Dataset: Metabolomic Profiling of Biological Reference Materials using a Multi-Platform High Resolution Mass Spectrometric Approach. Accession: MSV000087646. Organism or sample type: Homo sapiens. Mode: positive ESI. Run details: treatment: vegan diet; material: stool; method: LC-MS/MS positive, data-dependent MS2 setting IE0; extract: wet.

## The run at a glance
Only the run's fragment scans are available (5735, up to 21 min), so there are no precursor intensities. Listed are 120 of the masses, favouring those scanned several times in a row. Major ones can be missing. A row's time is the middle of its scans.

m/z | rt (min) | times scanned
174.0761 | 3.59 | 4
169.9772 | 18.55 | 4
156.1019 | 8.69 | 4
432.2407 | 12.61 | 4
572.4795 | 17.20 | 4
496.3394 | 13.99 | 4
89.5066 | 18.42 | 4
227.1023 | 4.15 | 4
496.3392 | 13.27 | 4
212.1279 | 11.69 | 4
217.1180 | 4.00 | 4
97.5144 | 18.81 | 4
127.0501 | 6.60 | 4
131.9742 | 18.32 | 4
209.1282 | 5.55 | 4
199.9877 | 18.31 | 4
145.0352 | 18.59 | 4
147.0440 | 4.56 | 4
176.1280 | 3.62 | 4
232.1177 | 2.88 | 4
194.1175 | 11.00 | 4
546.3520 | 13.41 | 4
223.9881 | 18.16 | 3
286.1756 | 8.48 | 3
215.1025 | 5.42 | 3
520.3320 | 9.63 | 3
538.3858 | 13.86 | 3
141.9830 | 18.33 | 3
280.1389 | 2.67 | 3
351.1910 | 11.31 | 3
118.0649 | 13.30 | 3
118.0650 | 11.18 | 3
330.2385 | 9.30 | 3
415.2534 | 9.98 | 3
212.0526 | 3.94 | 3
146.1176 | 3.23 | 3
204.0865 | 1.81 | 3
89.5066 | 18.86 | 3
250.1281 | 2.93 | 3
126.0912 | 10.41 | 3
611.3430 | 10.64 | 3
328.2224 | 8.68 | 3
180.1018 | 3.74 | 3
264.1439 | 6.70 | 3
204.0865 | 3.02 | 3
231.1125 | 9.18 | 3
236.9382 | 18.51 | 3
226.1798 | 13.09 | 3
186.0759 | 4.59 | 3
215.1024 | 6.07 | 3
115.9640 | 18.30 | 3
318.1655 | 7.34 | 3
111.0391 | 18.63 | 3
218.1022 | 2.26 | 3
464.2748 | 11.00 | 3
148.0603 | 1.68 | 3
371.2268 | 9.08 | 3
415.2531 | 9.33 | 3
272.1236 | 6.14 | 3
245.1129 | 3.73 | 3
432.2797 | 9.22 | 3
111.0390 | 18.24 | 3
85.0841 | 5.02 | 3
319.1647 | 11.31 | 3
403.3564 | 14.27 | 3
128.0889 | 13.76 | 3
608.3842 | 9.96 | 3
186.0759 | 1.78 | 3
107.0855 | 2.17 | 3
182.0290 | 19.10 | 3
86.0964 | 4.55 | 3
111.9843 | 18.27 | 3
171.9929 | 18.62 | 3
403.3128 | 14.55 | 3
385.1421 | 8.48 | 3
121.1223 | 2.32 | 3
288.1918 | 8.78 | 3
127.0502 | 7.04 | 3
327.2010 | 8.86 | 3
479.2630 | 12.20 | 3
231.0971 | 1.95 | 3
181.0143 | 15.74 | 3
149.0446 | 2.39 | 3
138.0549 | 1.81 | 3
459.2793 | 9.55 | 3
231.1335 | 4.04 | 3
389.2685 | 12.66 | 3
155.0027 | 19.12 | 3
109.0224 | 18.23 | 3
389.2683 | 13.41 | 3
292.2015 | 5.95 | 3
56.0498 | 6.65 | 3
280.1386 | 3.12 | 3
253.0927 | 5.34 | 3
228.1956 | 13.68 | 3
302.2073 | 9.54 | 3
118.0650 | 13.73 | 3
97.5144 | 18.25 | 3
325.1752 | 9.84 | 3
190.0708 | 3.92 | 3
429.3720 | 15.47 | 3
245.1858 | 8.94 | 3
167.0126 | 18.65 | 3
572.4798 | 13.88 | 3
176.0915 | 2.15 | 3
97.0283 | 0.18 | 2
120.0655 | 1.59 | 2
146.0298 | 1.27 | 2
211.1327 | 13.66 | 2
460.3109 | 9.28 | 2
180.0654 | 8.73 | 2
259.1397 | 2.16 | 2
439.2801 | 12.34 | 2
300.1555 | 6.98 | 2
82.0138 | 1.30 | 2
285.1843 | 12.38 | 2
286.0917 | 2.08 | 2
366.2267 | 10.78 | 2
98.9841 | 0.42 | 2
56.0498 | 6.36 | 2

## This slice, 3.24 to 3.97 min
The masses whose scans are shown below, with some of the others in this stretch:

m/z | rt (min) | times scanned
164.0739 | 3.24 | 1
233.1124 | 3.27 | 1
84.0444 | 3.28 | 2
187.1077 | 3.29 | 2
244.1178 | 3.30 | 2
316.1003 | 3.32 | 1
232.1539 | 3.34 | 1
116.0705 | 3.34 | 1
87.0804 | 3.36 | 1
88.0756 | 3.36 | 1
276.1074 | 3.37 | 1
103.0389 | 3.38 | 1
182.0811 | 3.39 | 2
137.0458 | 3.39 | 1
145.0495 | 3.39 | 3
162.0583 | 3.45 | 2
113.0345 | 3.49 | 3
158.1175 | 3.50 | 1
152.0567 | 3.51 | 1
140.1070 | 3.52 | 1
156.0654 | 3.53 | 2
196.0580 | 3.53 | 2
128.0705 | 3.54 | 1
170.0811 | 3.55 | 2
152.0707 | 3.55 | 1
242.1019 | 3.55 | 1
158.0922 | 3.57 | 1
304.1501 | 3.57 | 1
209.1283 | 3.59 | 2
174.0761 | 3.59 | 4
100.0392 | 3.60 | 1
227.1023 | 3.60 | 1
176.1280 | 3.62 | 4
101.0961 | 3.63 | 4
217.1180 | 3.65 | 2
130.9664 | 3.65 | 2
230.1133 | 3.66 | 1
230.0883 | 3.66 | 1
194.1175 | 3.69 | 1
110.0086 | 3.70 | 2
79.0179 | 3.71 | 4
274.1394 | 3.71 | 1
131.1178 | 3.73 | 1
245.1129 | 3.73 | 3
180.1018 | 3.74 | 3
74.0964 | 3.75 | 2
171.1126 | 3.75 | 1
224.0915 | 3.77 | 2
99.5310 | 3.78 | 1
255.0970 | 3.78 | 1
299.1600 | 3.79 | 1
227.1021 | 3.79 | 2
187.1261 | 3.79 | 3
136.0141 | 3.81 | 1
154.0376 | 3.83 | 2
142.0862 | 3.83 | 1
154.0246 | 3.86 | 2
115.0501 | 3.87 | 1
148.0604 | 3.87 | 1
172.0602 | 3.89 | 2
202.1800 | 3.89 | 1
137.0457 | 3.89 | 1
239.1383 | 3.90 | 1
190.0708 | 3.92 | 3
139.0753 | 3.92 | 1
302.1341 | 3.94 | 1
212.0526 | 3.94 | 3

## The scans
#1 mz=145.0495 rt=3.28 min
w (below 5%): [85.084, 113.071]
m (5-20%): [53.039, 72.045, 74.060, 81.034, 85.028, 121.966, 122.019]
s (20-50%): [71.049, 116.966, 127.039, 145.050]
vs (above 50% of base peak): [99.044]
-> Ion formula C6H9O4+; adduct and structure open.
Assigned peaks: 53.039: C4H5+ (C2H4O4 lost) | 71.049: C4H7O+ (C2H2O3 lost) | 81.034: C5H5O+ (CH2O2 + H2O lost) | 85.028: C4H5O2+ (C2H4O2 lost) | 99.044: C5H7O2+ (CH2O2 lost) | 127.039: C6H7O3+ (H2O lost) | 145.050: precursor

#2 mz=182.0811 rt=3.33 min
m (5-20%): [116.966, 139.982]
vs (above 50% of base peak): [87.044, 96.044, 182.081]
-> Ion formula C9H12NO3+; adduct and structure open.
Assigned peaks: 87.044: C4H7O2+ (C5H5NO lost) | 96.044: C5H6NO+ (C4H6O2 lost) | 182.081: precursor
Ranked candidates for C9H11NO3 [M+H]+: 4-(4-oxo-1-pyridinyl)butanoic acid, O=C(O)CCCn1ccc(=O)cc1, p=37% | O=C([O-])CCC[n+]1cccc(O)c1 (in silico), p=3% | something else, p=60%

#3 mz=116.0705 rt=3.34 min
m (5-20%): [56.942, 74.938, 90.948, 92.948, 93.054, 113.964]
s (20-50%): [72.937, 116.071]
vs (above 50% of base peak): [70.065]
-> Ion formula C5H10NO2+; adduct and structure open. Class: Carboxylic acids and derivatives.
Assigned peaks: 70.065: C4H8N+ (CH2O2 lost) | 116.071: precursor
Ranked candidates for C5H9NO2 [M+H]+: Proline, O=C(O)C1CCCN1, p=41% | something else, p=59%

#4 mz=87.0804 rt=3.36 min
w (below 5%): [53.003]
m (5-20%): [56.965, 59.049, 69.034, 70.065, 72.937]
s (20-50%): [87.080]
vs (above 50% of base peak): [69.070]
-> Ion C5H11O+, likely [M+H]+ of C5H10O; structure open. Class: Organooxygen compounds.
Assigned peaks: 59.049: C3H7O+ (C2H4 lost) | 69.070: C5H9+ (H2O lost) | 87.080: precursor
Ranked candidates for C5H10O [M+H]+: Cyclopentanol, OC1CCCC1, p=19% | 2-methyl-3-buten-2-ol, C=CC(C)(C)O, p=5% | something else, p=76%

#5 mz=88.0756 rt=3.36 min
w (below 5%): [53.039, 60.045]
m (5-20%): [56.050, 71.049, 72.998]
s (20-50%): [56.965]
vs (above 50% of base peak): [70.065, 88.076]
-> Ion C4H10NO+, likely [M+H]+ of C4H9NO; structure open.
Assigned peaks: 53.039: C4H5+ (H2O + NH3 lost) | 56.050: C3H6N+ (CH4O lost) | 60.045: C2H6NO+ (C2H4 lost) | 70.065: C4H8N+ (H2O lost) | 71.049: C4H7O+ (NH3 lost) | 88.076: precursor
Ranked candidates for C4H9NO [M+H]+: 3-iminobutan-2-ol, CC(=N)C(C)O, p=9% | 4-iminobutan-2-ol, CC(O)CC=N, p=8% | 4-iminobutan-1-ol, N=CCCCO, p=5% | something else, p=78%

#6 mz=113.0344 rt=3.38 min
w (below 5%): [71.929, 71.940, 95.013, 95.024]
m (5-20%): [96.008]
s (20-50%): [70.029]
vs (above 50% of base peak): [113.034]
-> Putatively Uracil (C4H4N2O2, [M+H]+): O=c1cc[nH]c(=O)[nH]1. Compound class: Diazines.
Assigned peaks: 70.029: C3H4NO+ (HNCO lost) | 95.024: C4H3N2O+ (H2O lost) | 96.008: C4H2NO2+ (NH3 lost) | 113.034: precursor

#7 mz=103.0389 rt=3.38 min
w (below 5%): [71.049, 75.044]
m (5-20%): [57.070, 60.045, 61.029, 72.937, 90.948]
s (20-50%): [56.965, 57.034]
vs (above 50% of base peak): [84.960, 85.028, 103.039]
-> Ion C4H7O3+, likely [M+H]+ of C4H6O3; structure open.
Assigned peaks: 57.034: C3H5O+ (CH2O2 lost) | 61.029: C2H5O2+ (C2H2O lost) | 75.044: C3H7O2+ (CO lost) | 85.028: C4H5O2+ (H2O lost) | 103.039: precursor
Ranked candidates for C4H6O3 [M+H]+: Acetoacetic acid, CC(=O)CC(=O)O, p=9% | O=C1CC(O)CO1, p=6% | 3,4-dihydroxybut-3-en-2-one, CC(=O)C(O)=CO, p=5% | something else, p=80%

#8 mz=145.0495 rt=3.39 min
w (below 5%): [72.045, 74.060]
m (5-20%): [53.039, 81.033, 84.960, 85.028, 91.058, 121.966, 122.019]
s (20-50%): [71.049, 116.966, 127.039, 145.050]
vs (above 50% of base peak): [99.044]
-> Ion formula C6H9O4+; adduct and structure open.
Assigned peaks: 53.039: C4H5+ (C2H4O4 lost) | 71.049: C4H7O+ (C2H2O3 lost) | 81.033: C5H5O+ (CH2O2 + H2O lost) | 85.028: C4H5O2+ (C2H4O2 lost) | 99.044: C5H7O2+ (CH2O2 lost) | 127.039: C6H7O3+ (H2O lost) | 145.050: precursor

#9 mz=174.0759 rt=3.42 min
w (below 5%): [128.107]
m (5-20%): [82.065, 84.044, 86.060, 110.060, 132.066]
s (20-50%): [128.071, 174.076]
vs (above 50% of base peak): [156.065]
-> Ion C7H12NO4+, likely [M+H]+ of C7H11NO4; structure open.
Assigned peaks: 82.065: C5H8N+ (C2H4O4 lost) | 84.044: C4H6NO+ (C3H6O3 lost) | 86.060: C4H8NO+ (C3H4O3 lost) | 110.060: C6H8NO+ (CH2O2 + H2O lost) | 128.071: C6H10NO2+ (CH2O2 lost) | 132.066: C5H10NO3+ (C2H2O lost) | 156.065: C7H10NO3+ (H2O lost) | 174.076: precursor
Ranked candidates for C7H11NO4 [M+H]+: 1-(2-hydroxyethyl)-5-oxopyrrolidine-2-carboxylic acid, O=C(O)C1CCC(=O)N1CCO, p=17% | 4-amino-5,6-dioxoheptanoic acid, CC(=O)C(=O)C(N)CCC(=O)O, p=4% | CC(=O)C(=O)NCCCC(=O)O (in silico), p=3% | something else, p=76%

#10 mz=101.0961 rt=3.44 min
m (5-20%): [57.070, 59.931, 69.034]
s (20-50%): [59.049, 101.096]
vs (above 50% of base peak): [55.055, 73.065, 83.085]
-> Ion C6H13O+, likely [M+H]+ of C6H12O; structure open.
Assigned peaks: 55.055: C4H7+ (C2H6O lost) | 57.070: C4H9+ (C2H4O lost) | 59.049: C3H7O+ (C3H6 lost) | 73.065: C4H9O+ (C2H4 lost) | 83.085: C6H11+ (H2O lost) | 101.096: precursor

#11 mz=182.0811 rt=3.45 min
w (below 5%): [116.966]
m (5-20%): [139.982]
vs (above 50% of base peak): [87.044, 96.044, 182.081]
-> Ion formula C9H12NO3+; adduct and structure open.
Assigned peaks: 87.044: C4H7O2+ (C5H5NO lost) | 96.044: C5H6NO+ (C4H6O2 lost) | 182.081: precursor
Ranked candidates for C9H11NO3 [M+H]+: 4-(4-oxo-1-pyridinyl)butanoic acid, O=C(O)CCCn1ccc(=O)cc1, p=37% | O=C([O-])CCC[n+]1cccc(O)c1 (in silico), p=3% | something else, p=60%

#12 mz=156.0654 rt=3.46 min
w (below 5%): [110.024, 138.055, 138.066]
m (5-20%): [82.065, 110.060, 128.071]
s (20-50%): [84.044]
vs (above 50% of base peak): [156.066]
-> Comes out with scan 9, and together they fit one molecule, C7H11NO4, as [M+H]+ there and [M+H-H2O]+ here. That would make the ion C7H10NO3+.
Assigned peaks: 82.065: C5H8N+ (C2H2O3 lost) | 84.044: C4H6NO+ (C3H4O2 lost) | 110.024: C5H4NO2+ (C2H6O lost) | 110.060: C6H8NO+ (CH2O2 lost) | 128.071: C6H10NO2+ (CO lost) | 138.055: C7H8NO2+ (H2O lost) | 156.066: precursor

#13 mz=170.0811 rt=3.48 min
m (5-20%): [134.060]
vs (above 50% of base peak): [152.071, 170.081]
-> pyridoxine, Cc1ncc(CO)c(CO)c1O; C8H11NO3, [M+H]+. No standard was run. Class: Pyridines and derivatives.
Assigned peaks: 134.060: C8H8NO+ (2 H2O lost) | 152.071: C8H10NO2+ (H2O lost) | 170.081: precursor
Ranked candidates for C8H11NO3 [M+H]+: pyridoxine, Cc1ncc(CO)c(CO)c1O, p=90% | something else, p=10%

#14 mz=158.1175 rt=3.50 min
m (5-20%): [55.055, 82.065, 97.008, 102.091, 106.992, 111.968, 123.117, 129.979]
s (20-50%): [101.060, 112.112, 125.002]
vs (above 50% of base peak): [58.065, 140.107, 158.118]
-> Ion formula C8H16NO2+; adduct and structure open.
Assigned peaks: 55.055: C4H7+ | 58.065: C3H8N+ | 82.065: C5H8N+ (C3H8O2 lost) | 101.060: C5H9O2+ (C3H7N lost) | 102.091: C5H12NO+ (C3H4O lost) | 112.112: C7H14N+ (CH2O2 lost) | 140.107: C8H14NO+ (H2O lost) | 158.118: precursor

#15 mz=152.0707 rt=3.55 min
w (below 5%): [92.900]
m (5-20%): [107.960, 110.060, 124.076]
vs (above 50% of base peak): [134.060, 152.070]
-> Comes out with scan 13, and together they fit one molecule, C8H11NO3, as [M+H]+ there and [M+H-H2O]+ here. So this ion is probably C8H10NO2+.
Assigned peaks: 110.060: C6H8NO+ (C2H2O lost) | 124.076: C7H10NO+ (CO lost) | 134.060: C8H8NO+ (H2O lost) | 152.070: precursor

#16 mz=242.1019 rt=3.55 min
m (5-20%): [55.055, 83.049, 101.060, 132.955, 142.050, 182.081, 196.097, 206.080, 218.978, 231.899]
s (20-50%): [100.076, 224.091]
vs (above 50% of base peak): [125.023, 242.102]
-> Ion C11H16NO5+, likely [M+H]+ of C11H15NO5; structure open.
Assigned peaks: 55.055: C4H7+ | 83.049: C5H7O+ | 100.076: C5H10NO+ | 101.060: C5H9O2+ | 125.023: C6H5O3+ | 142.050: C6H8NO3+ | 182.081: C9H12NO3+ (C2H4O2 lost) | 196.097: C10H14NO3+ (CH2O2 lost) | 206.080: C11H12NO3+ (2 H2O lost) | 224.091: C11H14NO4+ (H2O lost) | 242.102: precursor

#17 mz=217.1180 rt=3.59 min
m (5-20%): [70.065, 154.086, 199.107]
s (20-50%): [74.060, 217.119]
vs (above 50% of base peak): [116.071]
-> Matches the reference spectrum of H-thr-pro-oh. Formula C9H16N2O4, ion [M+H]+, structure CC(O)C(N)C(=O)N1CCCC1C(=O)O. Class: Carboxylic acids and derivatives.
Assigned peaks: 70.065: C4H8N+ pyrrolinium (proline/pyrrolidine immonium) | 74.060: C3H8NO+ | 116.071: C5H10NO2+ (*N1CCCC1C(=O)O) | 154.086: C8H12NO2+ (CH5NO2 lost) | 199.107: C9H15N2O3+ (H2O lost) | 217.119: precursor

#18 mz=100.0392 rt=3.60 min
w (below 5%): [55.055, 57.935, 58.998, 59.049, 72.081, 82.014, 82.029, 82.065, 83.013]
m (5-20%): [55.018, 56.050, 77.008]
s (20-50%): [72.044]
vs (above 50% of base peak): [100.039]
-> Ion formula C4H6NO2+; adduct and structure open.
Assigned peaks: 55.018: C3H3O+ (CH3NO lost) | 56.050: C3H6N+ (CO2 lost) | 72.044: C3H6NO+ (CO lost) | 82.029: C4H4NO+ (H2O lost) | 83.013: C4H3O2+ (NH3 lost) | 100.039: precursor
Ranked candidates for C4H5NO2 [M+H]+: Succinimide, O=C1CCC(=O)N1, p=11% | something else, p=89%

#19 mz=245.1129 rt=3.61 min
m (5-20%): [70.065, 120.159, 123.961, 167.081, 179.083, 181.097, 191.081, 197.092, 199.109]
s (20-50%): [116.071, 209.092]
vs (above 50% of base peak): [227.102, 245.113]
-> Ion formula C10H17N2O5+; adduct and structure open.
Assigned peaks: 70.065: C4H8N+ | 116.071: C5H10NO2+ | 167.081: C8H11N2O2+ (C2H6O3 lost) | 181.097: C9H13N2O2+ (CH2O2 + H2O lost) | 191.081: C10H11N2O2+ (3 H2O lost) | 197.092: C9H13N2O3+ (CH4O2 lost) | 199.109: C9H15N2O3+ (CH2O2 lost) | 209.092: C10H13N2O3+ (2 H2O lost) | 227.102: C10H15N2O4+ (H2O lost) | 245.113: precursor
Ranked candidates for C10H16N2O5 [M+H]+: Glu-Pro, NC(CCC(=O)O)C(=O)N1CCCC1C(=O)O, p=24% | something else, p=76%

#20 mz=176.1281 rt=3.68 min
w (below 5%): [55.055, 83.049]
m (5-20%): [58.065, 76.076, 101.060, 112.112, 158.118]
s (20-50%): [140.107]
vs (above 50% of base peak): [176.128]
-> Tentatively 5-(2-hydroxypropylamino)pentanoic acid, CC(O)CNCCCCC(=O)O (C8H17NO3, [M+H]+).
Assigned peaks: 55.055: C4H7+ | 58.065: C3H8N+ | 76.076: C3H10NO+ | 83.049: C5H7O+ | 101.060: C5H9O2+ (C3H9NO lost) | 112.112: C7H14N+ (CH2O2 + H2O lost) | 140.107: C8H14NO+ (2 H2O lost) | 158.118: C8H16NO2+ (H2O lost) | 176.128: precursor
Ranked candidates for C8H17NO3 [M+H]+: 5-(2-hydroxypropylamino)pentanoic acid, CC(O)CNCCCCC(=O)O, p=65% | something else, p=35%

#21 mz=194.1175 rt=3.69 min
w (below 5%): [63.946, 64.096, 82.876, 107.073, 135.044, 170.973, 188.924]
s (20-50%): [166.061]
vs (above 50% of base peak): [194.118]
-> Ion formula probably C11H16NO2+. This scan alone may not settle the call.

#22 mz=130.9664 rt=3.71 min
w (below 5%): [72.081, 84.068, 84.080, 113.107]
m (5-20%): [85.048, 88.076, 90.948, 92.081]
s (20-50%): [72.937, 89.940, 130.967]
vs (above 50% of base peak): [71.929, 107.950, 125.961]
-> Likely inorganic or metal-containing ion.

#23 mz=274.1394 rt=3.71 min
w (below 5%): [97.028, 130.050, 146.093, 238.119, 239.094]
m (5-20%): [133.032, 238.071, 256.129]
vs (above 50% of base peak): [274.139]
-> Ion formula probably C11H20N3O5+.
Assigned peaks: 97.028: C5H5O2+ | 130.050: C5H8NO3+ | 146.093: C5H12N3O2+ | 238.119: C11H16N3O3+ (2 H2O lost) | 256.129: C11H18N3O4+ (H2O lost) | 274.139: precursor
Ranked candidates for C11H19N3O5 [M+H]+: 5,6,11-trideotetrodotoxin (3), CC1CC2C(O)NC(=N)NC23C(O)C(O)OC1C3O, p=22% | something else, p=78%

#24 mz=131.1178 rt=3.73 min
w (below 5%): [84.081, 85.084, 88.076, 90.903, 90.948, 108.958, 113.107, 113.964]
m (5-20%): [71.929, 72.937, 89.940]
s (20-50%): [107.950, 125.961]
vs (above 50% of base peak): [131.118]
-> Ion formula C6H15N2O+; adduct and structure open.

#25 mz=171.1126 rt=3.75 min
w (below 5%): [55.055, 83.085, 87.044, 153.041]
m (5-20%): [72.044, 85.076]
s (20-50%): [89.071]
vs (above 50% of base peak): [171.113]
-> Ion C8H15N2O2+, likely [M+H]+ of C8H14N2O2; structure open.
Assigned peaks: 55.055: C4H7+ | 72.044: C3H6NO+ (C5H9NO lost) | 83.085: C6H11+ (C2H4N2O2 lost) | 85.076: C4H9N2+ (C4H6O2 lost) | 87.044: C4H7O2+ (C4H8N2 lost) | 89.071: C3H9N2O+ (C5H6O lost) | 171.113: precursor

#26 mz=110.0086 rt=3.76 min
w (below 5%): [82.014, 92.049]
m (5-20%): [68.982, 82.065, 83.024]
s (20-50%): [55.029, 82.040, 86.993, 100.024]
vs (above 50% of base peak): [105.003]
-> Reads as magnesium adduct ion (MgC3H4NO2+).

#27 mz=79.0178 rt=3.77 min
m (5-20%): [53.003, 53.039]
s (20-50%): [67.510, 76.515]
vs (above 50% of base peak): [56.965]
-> Ion formula C5H3O+; adduct and structure open. Another ion of the same compound would help confirm this. Some main peaks are unassigned, so the spectrum may be mixed.

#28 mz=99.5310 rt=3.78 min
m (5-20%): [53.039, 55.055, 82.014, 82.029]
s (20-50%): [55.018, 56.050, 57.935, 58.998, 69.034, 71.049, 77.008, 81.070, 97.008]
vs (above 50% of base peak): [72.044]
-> No confident match or formula.

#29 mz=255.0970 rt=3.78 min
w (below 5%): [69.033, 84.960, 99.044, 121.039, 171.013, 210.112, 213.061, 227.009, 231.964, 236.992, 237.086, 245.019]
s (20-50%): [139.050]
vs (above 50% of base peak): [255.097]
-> Ion formula probably C11H15N2O5+.
Assigned peaks: 69.033: C4H5O+ | 99.044: C5H7O2+ | 121.039: C6H5N2O+ | 139.050: C6H7N2O2+ | 255.097: precursor

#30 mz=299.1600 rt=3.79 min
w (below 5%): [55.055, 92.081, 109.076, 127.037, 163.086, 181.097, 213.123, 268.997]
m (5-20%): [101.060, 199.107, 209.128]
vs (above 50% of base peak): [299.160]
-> Tentative formulas, best first: C14H23N2O5+ 0.88. If right, neutral C14H22N2O5, [M+H]+. If C14H23N2O5+: assigned product ions: 213.123 C10H17N2O3+, 209.128 C11H17N2O2+, 199.107 C9H15N2O3+, 181.097 C9H13N2O2+, 163.086 C9H11N2O+, 109.076 C6H9N2+, 101.060 C5H9O2+, 55.055 C4H7+.

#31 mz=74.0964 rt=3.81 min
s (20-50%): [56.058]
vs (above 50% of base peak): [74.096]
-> Ion formula C4H12N+; adduct and structure open.

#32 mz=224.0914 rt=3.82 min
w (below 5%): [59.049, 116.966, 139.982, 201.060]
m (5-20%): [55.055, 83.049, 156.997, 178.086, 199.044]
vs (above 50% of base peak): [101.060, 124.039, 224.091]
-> Ion C11H14NO4+, likely [M]+ of C11H14NO4; structure open.
Assigned peaks: 55.055: C4H7+ | 59.049: C3H7O+ | 83.049: C5H7O+ | 101.060: C5H9O2+ | 124.039: C6H6NO2+ | 178.086: C10H12NO2+ (CH2O2 lost) | 224.091: precursor
Ranked candidates for C11H14NO4 [M]+: O=C(O)CCCC[n+]1cccc(C(=O)O)c1 (in silico), p=20% | something else, p=80%

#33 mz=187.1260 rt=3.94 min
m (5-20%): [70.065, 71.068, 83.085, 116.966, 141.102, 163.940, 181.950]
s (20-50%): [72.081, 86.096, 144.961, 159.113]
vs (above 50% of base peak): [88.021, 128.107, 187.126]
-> Ion formula probably C9H19N2S+. This scan alone may not settle the call.

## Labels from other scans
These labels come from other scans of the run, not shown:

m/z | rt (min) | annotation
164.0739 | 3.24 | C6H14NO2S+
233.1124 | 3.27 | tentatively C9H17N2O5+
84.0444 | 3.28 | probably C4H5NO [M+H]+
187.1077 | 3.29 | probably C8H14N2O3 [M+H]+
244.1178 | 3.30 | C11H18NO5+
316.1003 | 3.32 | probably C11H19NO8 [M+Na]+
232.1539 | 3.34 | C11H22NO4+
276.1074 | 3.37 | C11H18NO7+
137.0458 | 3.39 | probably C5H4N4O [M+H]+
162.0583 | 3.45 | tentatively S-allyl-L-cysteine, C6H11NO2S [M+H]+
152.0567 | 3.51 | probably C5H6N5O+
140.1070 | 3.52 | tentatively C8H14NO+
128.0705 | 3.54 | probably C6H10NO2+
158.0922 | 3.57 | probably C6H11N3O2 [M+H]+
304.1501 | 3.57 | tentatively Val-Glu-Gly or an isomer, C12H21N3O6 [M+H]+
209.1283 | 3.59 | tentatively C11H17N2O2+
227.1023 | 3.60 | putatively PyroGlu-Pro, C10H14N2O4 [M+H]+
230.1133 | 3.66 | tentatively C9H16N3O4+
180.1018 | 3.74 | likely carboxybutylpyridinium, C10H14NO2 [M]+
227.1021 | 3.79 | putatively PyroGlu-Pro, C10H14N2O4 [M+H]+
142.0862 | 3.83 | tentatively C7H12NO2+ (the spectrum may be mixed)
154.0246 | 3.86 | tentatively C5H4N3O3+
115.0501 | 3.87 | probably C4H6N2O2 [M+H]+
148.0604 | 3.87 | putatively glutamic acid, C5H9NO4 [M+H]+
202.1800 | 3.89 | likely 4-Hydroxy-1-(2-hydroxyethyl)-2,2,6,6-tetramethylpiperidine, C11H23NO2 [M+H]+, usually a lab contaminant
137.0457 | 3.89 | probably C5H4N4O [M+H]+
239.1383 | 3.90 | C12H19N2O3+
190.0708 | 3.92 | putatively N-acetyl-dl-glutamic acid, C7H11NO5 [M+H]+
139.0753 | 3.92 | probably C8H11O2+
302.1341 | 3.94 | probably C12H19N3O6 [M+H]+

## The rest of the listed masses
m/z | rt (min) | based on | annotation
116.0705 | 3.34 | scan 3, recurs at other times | C5H10NO2+ (perhaps background, or a peak's tail)
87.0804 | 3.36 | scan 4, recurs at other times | probably C5H10O [M+H]+ (perhaps background, or a peak's tail)
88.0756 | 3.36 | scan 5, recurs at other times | probably C4H9NO [M+H]+ (perhaps background, or a peak's tail)
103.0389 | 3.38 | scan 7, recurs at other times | probably C4H6O3 [M+H]+ (perhaps background, or a peak's tail)
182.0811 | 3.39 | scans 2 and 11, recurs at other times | C9H12NO3+ (perhaps background, or a peak's tail)
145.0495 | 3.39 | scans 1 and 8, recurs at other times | C6H9O4+ (perhaps background, or a peak's tail)
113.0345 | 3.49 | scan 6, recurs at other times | putatively Uracil, C4H4N2O2 [M+H]+ (perhaps background, or a peak's tail)
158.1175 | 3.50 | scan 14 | C8H16NO2+
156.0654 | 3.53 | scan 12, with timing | probably [M+H-H2O]+ of the molecule that gives 174.0761 (C7H11NO4)
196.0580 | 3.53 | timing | probably [M+Na]+ of the molecule that gives 174.0761 (C7H11NO4)
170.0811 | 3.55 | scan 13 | pyridoxine, C8H11NO3 [M+H]+
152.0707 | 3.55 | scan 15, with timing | probably [M+H-H2O]+ of the molecule that gives 170.0811 (pyridoxine)
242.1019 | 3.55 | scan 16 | probably C11H15NO5 [M+H]+
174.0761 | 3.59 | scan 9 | probably C7H11NO4 [M+H]+
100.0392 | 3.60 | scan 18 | C4H6NO2+
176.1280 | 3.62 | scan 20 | tentatively 5-(2-hydroxypropylamino)pentanoic acid, C8H17NO3 [M+H]+
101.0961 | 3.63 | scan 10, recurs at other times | probably C6H12O [M+H]+ (perhaps background, or a peak's tail)
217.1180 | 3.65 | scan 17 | putatively H-thr-pro-oh, C9H16N2O4 [M+H]+
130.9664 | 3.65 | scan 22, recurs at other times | probably an inorganic or metal-containing ion (perhaps background, or a peak's tail)
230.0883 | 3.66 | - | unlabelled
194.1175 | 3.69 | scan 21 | tentatively C11H16NO2+
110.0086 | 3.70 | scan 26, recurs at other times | probably a magnesium adduct ion (perhaps background, or a peak's tail)
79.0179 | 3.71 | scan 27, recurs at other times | probably C5H3O+ (the spectrum may be mixed) (perhaps background, or a peak's tail)
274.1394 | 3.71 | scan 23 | tentatively C11H20N3O5+
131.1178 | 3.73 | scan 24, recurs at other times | probably C6H15N2O+ (perhaps background, or a peak's tail)
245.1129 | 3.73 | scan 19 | C10H17N2O5+
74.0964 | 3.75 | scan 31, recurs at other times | probably C4H12N+ (perhaps background, or a peak's tail)
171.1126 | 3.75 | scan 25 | probably C8H14N2O2 [M+H]+
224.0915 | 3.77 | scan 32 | probably C11H14NO4 [M]+
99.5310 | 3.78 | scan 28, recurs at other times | unlabelled (perhaps background, or a peak's tail)
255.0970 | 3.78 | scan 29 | tentatively C11H15N2O5+
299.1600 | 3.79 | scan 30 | unlabelled
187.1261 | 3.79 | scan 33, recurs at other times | tentatively C9H19N2S+ (perhaps background, or a peak's tail)
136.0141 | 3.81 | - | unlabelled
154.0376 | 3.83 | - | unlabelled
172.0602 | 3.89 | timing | probably [M+H-H2O]+ of the molecule that gives 190.0708 (putatively N-acetyl-dl-glutamic acid)
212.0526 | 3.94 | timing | probably [M+Na]+ of the molecule that gives 190.0708 (putatively N-acetyl-dl-glutamic acid)

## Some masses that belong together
- At 3.55 min, 2 masses probably come from one molecule, pyridoxine (C8H11NO3): 170.0811 [M+H]+ and 152.0707 [M+H-H2O]+.
- At 3.59 min, 3 masses probably come from one molecule, C7H11NO4: 174.0761 [M+H]+, 196.0580 [M+Na]+ and 156.0654 [M+H-H2O]+.
- At 3.92 min, 3 masses probably come from one molecule, putatively N-acetyl-dl-glutamic acid (C7H11NO5): 190.0708 [M+H]+, 212.0526 [M+Na]+ and 172.0602 [M+H-H2O]+.